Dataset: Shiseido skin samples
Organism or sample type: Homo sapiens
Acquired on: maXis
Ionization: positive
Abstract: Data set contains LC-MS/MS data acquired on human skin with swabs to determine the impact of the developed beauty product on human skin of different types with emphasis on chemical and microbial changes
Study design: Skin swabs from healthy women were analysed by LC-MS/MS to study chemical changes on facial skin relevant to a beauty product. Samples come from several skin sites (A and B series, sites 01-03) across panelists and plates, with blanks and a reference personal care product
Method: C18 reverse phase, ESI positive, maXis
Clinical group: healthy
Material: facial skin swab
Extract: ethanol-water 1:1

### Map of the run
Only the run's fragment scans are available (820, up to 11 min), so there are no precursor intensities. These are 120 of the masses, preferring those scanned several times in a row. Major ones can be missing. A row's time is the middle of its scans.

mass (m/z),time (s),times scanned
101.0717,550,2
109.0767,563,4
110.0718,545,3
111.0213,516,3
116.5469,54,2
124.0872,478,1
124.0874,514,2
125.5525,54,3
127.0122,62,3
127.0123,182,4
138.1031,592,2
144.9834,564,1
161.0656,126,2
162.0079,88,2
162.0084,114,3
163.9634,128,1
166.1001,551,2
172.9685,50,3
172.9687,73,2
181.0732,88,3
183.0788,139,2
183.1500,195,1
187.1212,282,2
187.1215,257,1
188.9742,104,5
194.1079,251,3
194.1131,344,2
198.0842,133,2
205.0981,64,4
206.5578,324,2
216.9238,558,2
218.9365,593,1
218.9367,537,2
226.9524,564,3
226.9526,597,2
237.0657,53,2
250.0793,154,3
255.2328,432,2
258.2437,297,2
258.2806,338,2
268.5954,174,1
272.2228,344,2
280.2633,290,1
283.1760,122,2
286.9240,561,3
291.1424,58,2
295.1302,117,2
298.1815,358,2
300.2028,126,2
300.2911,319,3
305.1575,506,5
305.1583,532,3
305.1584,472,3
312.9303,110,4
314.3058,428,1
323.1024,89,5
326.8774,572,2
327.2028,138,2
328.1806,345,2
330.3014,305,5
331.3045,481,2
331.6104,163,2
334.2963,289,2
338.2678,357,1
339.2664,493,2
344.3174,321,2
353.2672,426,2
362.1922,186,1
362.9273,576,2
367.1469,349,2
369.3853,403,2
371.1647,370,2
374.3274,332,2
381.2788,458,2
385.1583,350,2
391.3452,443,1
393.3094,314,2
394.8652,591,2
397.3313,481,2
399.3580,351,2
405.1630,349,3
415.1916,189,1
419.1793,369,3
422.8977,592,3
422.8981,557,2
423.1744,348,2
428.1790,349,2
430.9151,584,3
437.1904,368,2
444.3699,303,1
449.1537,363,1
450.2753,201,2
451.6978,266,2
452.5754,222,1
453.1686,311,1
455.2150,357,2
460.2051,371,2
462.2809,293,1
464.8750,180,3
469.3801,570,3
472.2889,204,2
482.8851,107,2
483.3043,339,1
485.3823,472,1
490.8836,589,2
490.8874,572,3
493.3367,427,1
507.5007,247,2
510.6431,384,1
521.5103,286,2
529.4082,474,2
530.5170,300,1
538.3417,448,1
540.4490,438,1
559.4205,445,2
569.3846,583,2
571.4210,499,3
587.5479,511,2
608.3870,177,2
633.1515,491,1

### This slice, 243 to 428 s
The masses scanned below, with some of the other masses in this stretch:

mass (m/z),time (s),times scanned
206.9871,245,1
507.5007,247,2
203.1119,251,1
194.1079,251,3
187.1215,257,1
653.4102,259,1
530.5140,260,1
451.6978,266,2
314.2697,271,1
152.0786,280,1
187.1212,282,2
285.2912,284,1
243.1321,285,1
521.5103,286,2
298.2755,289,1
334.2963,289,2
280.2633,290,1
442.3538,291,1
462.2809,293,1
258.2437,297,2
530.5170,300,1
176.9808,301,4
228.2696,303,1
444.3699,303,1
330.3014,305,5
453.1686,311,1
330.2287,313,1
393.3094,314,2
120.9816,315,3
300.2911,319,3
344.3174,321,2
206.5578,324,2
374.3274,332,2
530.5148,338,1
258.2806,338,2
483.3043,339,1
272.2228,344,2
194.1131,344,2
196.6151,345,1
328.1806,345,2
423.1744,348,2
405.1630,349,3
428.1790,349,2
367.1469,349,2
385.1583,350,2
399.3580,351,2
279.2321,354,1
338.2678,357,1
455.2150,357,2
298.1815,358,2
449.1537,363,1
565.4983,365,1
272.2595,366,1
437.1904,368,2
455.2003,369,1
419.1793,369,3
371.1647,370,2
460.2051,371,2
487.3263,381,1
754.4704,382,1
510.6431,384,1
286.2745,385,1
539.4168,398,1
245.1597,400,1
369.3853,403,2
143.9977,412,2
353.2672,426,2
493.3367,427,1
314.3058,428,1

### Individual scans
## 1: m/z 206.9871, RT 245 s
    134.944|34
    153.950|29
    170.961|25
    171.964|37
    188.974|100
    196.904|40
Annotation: Reads as inorganic or metal-containing ion. Confidence 0.80.

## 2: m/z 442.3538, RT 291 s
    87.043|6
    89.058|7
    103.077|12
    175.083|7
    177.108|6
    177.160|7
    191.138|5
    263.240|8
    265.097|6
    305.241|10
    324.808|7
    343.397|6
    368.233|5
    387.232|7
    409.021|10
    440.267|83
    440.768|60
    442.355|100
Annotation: No confident formula. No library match.

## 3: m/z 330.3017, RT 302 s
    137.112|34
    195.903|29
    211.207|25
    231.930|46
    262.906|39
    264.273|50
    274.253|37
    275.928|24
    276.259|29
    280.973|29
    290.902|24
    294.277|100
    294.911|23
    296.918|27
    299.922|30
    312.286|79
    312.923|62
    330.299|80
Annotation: Best ion formula, uncertain: C19H40NO3+. Some main peaks are unassigned, so the spectrum may be mixed.

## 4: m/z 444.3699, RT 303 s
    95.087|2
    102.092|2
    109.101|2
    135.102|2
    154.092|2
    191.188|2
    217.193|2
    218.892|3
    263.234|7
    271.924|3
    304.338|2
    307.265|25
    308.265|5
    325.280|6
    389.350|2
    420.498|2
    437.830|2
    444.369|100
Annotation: No confident formula. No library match.

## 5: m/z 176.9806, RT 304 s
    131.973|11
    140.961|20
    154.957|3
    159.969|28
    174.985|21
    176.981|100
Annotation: Reads as inorganic or metal-containing ion. A better scan would help confirm this. Confidence 0.77.

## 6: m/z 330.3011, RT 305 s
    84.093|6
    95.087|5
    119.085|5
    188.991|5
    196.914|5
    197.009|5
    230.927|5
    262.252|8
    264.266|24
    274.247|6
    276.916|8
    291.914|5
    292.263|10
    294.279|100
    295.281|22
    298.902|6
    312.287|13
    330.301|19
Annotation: Ion C19H40NO3+, likely [M+H]+ of C19H39NO3; structure open. Confidence 0.90.
Peak assignments:
- m/z 95.087 C7H11+
- m/z 119.085 C9H11+
- m/z 262.252 C18H32N+
- m/z 264.266 C18H34N+
- m/z 294.279 C19H36NO+ (2 H2O lost)
- m/z 312.287 C19H38NO2+ (H2O lost)
- m/z 330.301 C19H40NO3+ (precursor)

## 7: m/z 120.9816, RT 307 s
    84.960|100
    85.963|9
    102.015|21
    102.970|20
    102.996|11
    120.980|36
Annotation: Reads as inorganic or metal-containing ion. A better scan would help confirm this. Confidence 0.73.

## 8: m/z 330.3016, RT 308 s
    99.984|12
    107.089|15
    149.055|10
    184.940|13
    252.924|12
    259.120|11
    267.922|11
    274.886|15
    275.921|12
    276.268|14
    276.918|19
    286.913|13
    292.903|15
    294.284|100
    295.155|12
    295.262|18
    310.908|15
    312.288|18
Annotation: Best ion formula, uncertain: C19H40NO3+.

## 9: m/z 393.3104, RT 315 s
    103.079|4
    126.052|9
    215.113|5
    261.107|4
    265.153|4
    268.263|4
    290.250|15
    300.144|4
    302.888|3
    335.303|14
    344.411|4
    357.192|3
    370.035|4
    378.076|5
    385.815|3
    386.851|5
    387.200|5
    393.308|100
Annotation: Best ion formula, uncertain: C21H42N2NaO3+. A better scan would help confirm this.

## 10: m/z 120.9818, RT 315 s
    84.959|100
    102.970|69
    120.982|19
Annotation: Reads as inorganic or metal-containing ion. A better scan would help confirm this. Confidence 0.78.

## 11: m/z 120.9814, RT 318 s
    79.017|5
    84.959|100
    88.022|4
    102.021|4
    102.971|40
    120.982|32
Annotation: Reads as inorganic or metal-containing ion. A better scan would help confirm this. Confidence 0.68.

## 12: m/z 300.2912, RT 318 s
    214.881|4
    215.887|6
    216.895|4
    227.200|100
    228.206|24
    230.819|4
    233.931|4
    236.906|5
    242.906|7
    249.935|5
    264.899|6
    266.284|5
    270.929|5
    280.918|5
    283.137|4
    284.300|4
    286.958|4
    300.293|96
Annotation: Best ion formula, uncertain: C18H38NO2+. Confidence 0.83.
Peak assignments:
- m/z 227.200 C14H27O2+ (C4H11N lost)
- m/z 300.293 C18H38NO2+ (precursor)

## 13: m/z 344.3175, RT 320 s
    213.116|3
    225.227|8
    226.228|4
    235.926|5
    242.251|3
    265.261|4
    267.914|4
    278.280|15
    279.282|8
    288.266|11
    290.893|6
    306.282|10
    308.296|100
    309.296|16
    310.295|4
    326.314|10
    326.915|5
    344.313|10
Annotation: Ion formula C20H42NO3+; adduct and structure open. A better scan would help confirm this. Confidence 0.95.
Peak assignments:
- m/z 308.296 C20H38NO+ (2 H2O lost)
- m/z 344.313 C20H42NO3+ (precursor)

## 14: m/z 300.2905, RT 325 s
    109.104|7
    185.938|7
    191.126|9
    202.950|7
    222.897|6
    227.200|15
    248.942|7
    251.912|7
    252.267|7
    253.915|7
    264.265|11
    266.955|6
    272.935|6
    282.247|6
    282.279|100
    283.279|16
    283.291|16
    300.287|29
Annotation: Ion C18H38NO2+, likely [M+H]+ of C18H37NO2; structure open. Confidence 0.90.
Peak assignments:
- m/z 227.200 C14H27O2+ (C4H11N lost)
- m/z 252.267 C17H34N+ (CH4O2 lost)
- m/z 282.279 C18H36NO+ (H2O lost)
- m/z 300.287 C18H38NO2+ (precursor)

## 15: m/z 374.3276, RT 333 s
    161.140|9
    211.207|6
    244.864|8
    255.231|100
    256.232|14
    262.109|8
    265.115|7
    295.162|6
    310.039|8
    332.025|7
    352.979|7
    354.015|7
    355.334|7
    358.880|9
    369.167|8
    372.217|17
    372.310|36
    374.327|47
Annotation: Best ion formula, uncertain: C21H44NO4+. Confidence 0.59.
Peak assignments:
- m/z 211.207 C14H27O+ (C7H17NO3 lost)
- m/z 255.231 C16H31O2+ (C5H13NO2 lost)
- m/z 374.327 C21H44NO4+ (precursor)

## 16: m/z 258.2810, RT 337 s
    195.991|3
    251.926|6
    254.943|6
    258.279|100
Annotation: Best ion formula, uncertain: C16H36NO+. A better scan would help confirm this.

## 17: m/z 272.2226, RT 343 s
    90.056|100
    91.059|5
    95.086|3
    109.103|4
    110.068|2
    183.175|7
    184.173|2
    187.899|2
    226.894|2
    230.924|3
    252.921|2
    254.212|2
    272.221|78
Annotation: Ion C15H30NO3+, likely [M+H]+ of C15H29NO3; structure open. A better scan would help confirm this. Confidence 0.84.
Chance of each structure for C15H29NO3 [M+H]+:
- N-Dodecanoyl-N-methylglycine, CCCCCCCCCCCC(=O)N(C)CC(=O)O (0.19)
- 2-(dodecanoylamino)propanoic acid, CCCCCCCCCCCC(=O)NC(C)C(=O)O (0.04)
- something else (0.77)
Peak assignments:
- m/z 90.056 C3H8NO2+ (C12H22O lost)
- m/z 183.175 C12H23O+ (C3H7NO2 lost)
- m/z 272.221 C15H30NO3+ (precursor)

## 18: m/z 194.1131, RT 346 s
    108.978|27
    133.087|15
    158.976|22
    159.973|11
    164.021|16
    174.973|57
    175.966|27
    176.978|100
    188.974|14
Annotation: Reads as inorganic or metal-containing ion. A better scan would help confirm this. Confidence 0.78.

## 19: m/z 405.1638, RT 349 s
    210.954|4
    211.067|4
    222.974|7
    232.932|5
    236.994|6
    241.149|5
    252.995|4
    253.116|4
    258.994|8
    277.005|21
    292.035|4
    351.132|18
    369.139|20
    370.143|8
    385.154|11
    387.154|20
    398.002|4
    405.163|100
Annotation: Losses from the precursor: H2O to 387.154, 3 H2O to 351.132. No confident formula. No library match.

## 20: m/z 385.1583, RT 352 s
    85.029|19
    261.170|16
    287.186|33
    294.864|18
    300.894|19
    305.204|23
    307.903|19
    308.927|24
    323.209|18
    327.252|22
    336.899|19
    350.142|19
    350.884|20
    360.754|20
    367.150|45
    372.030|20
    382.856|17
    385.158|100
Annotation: Losses from the precursor: H2O to 367.150, SO3 to 305.204. No confident formula. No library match.

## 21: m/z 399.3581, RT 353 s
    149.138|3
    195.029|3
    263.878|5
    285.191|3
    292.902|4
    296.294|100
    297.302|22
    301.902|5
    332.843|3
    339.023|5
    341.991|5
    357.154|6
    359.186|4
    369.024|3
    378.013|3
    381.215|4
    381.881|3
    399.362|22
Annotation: Likely pendecamaine, CCCCCCCCCCCCCCCC(=O)NCCC[N+](C)(C)CC(=O)[O-] or a close isomer (C23H46N2O3, [M+H]+). A better scan would help confirm this. Confidence 0.76.
Peak assignments:
- m/z 296.294 C19H38NO+ (C4H9NO2 lost)
- m/z 399.362 C23H47N2O3+ (precursor)

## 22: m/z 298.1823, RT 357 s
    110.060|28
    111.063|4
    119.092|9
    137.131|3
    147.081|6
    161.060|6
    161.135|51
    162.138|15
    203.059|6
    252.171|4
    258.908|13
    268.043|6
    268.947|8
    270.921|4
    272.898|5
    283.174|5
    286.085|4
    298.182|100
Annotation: Best ion formula, uncertain: C19H24NO2+.

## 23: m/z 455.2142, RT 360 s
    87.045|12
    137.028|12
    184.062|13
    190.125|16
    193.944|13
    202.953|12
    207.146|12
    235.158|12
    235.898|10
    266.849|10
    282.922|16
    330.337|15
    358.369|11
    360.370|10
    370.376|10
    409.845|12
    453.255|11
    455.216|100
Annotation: No confident formula. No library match.

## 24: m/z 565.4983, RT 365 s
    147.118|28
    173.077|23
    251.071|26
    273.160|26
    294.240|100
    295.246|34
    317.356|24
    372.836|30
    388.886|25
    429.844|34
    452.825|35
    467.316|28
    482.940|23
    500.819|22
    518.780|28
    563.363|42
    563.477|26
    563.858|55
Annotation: Best ion formula, uncertain: C32H66N2NaO4+. Another ion of the same compound would help confirm this. Some main peaks are unassigned, so the spectrum may be mixed.

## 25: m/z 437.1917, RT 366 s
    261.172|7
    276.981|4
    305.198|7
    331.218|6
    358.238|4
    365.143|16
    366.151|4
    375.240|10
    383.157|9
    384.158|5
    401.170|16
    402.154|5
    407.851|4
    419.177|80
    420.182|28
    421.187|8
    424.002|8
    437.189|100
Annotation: Losses from the precursor: 2 H2O to 401.170, 3 H2O to 383.157. No confident formula. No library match.

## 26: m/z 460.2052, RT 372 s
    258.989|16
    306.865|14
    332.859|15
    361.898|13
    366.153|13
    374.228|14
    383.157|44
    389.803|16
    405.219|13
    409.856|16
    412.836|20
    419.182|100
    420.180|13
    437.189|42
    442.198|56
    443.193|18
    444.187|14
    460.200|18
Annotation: Losses from the precursor: H2O to 442.198. Tentative formulas, best first: C23H30N3O7+ 0.12. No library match.

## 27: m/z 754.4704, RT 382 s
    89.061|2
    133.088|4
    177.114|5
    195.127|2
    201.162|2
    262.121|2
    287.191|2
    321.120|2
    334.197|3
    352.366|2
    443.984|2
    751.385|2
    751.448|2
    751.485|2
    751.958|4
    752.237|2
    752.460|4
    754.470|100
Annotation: Tentative formulas, best first: C40H68NO12+ 0.09. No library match.

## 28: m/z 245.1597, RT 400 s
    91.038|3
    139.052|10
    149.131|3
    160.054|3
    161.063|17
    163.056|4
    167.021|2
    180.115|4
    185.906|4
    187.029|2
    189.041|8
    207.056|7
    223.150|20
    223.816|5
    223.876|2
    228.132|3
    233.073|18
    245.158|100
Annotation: Losses from the precursor: NH3 to 228.132. No confident formula. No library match.

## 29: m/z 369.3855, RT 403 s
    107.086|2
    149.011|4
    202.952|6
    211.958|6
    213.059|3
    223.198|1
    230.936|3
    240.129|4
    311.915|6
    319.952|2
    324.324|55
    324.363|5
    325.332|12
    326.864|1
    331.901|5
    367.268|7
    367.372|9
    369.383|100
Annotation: Best ion formula, uncertain: C23H49N2O+. Confidence 0.60.
Chance of each structure for C23H48N2O [M+H]+:
- Stearamidopropyl dimethylamine, CCCCCCCCCCCCCCCCCC(=O)NCCCN(C)C (0.36)
- N-[3-(dimethylamino)propyl]-16-methylheptadecanamide, CC(C)CCCCCCCCCCCCCCC(=O)NCCCN(C)C (0.08)
- something else (0.56)
Peak assignments:
- m/z 324.324 C21H42NO+ (C2H7N lost)
- m/z 324.363 C22H46N+ (CH3NO lost)
- m/z 369.383 C23H49N2O+ (precursor)

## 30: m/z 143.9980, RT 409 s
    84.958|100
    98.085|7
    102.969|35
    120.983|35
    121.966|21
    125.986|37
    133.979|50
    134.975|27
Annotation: Reads as inorganic or metal-containing ion. Confidence 0.80.

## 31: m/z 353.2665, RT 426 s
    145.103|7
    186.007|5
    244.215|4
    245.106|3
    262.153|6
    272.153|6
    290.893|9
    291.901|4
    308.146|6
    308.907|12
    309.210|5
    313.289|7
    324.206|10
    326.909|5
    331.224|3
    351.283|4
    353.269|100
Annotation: Best ion formula, uncertain: C19H38NaO4+. Another ion of the same compound would help confirm this.

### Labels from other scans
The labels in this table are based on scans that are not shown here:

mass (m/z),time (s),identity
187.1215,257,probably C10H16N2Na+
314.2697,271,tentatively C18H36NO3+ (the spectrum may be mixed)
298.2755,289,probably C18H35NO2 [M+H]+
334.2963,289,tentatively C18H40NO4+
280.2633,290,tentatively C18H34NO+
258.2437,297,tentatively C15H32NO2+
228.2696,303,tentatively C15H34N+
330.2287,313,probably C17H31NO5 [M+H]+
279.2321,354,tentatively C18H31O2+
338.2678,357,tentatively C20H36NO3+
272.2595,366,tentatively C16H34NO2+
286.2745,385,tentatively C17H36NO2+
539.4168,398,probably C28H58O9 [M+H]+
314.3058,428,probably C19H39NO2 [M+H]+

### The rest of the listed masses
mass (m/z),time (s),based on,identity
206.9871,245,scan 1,probably an inorganic or metal-containing ion
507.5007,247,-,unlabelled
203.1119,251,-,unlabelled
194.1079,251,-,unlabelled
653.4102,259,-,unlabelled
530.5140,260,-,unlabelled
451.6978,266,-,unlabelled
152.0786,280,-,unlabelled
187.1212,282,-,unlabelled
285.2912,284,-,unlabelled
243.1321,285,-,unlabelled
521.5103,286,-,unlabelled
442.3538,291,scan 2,unlabelled
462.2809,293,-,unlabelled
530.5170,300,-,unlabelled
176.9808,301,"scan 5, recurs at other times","probably an inorganic or metal-containing ion (perhaps background, or a peak's tail)"
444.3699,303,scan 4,unlabelled
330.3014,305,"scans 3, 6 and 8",probably C19H39NO3 [M+H]+
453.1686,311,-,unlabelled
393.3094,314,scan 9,tentatively C21H42N2NaO3+
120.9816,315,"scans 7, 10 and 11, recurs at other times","probably an inorganic or metal-containing ion (perhaps background, or a peak's tail)"
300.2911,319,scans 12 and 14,probably C18H37NO2 [M+H]+
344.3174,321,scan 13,probably C20H42NO3+
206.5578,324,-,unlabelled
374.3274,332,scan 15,tentatively C21H44NO4+
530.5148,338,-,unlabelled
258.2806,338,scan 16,tentatively C16H36NO+
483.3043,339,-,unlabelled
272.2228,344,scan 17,probably C15H29NO3 [M+H]+
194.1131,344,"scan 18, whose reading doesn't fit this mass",unlabelled
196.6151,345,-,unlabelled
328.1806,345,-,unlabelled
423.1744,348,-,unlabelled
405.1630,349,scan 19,unlabelled
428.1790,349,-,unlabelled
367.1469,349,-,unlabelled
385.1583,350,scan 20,unlabelled
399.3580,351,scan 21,"likely pendecamaine or an isomer, C23H46N2O3 [M+H]+, usually a lab contaminant"
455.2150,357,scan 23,unlabelled
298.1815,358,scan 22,tentatively C19H24NO2+
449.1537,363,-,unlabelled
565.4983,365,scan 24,tentatively C32H66N2NaO4+ (the spectrum may be mixed)
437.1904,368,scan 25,unlabelled
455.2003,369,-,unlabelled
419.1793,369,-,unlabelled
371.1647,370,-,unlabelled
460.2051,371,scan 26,unlabelled
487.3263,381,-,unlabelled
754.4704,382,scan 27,unlabelled
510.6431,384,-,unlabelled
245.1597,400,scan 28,unlabelled
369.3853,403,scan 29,tentatively C23H49N2O+
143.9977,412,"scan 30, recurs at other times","probably an inorganic or metal-containing ion (perhaps background, or a peak's tail)"
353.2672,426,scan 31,tentatively C19H38NaO4+
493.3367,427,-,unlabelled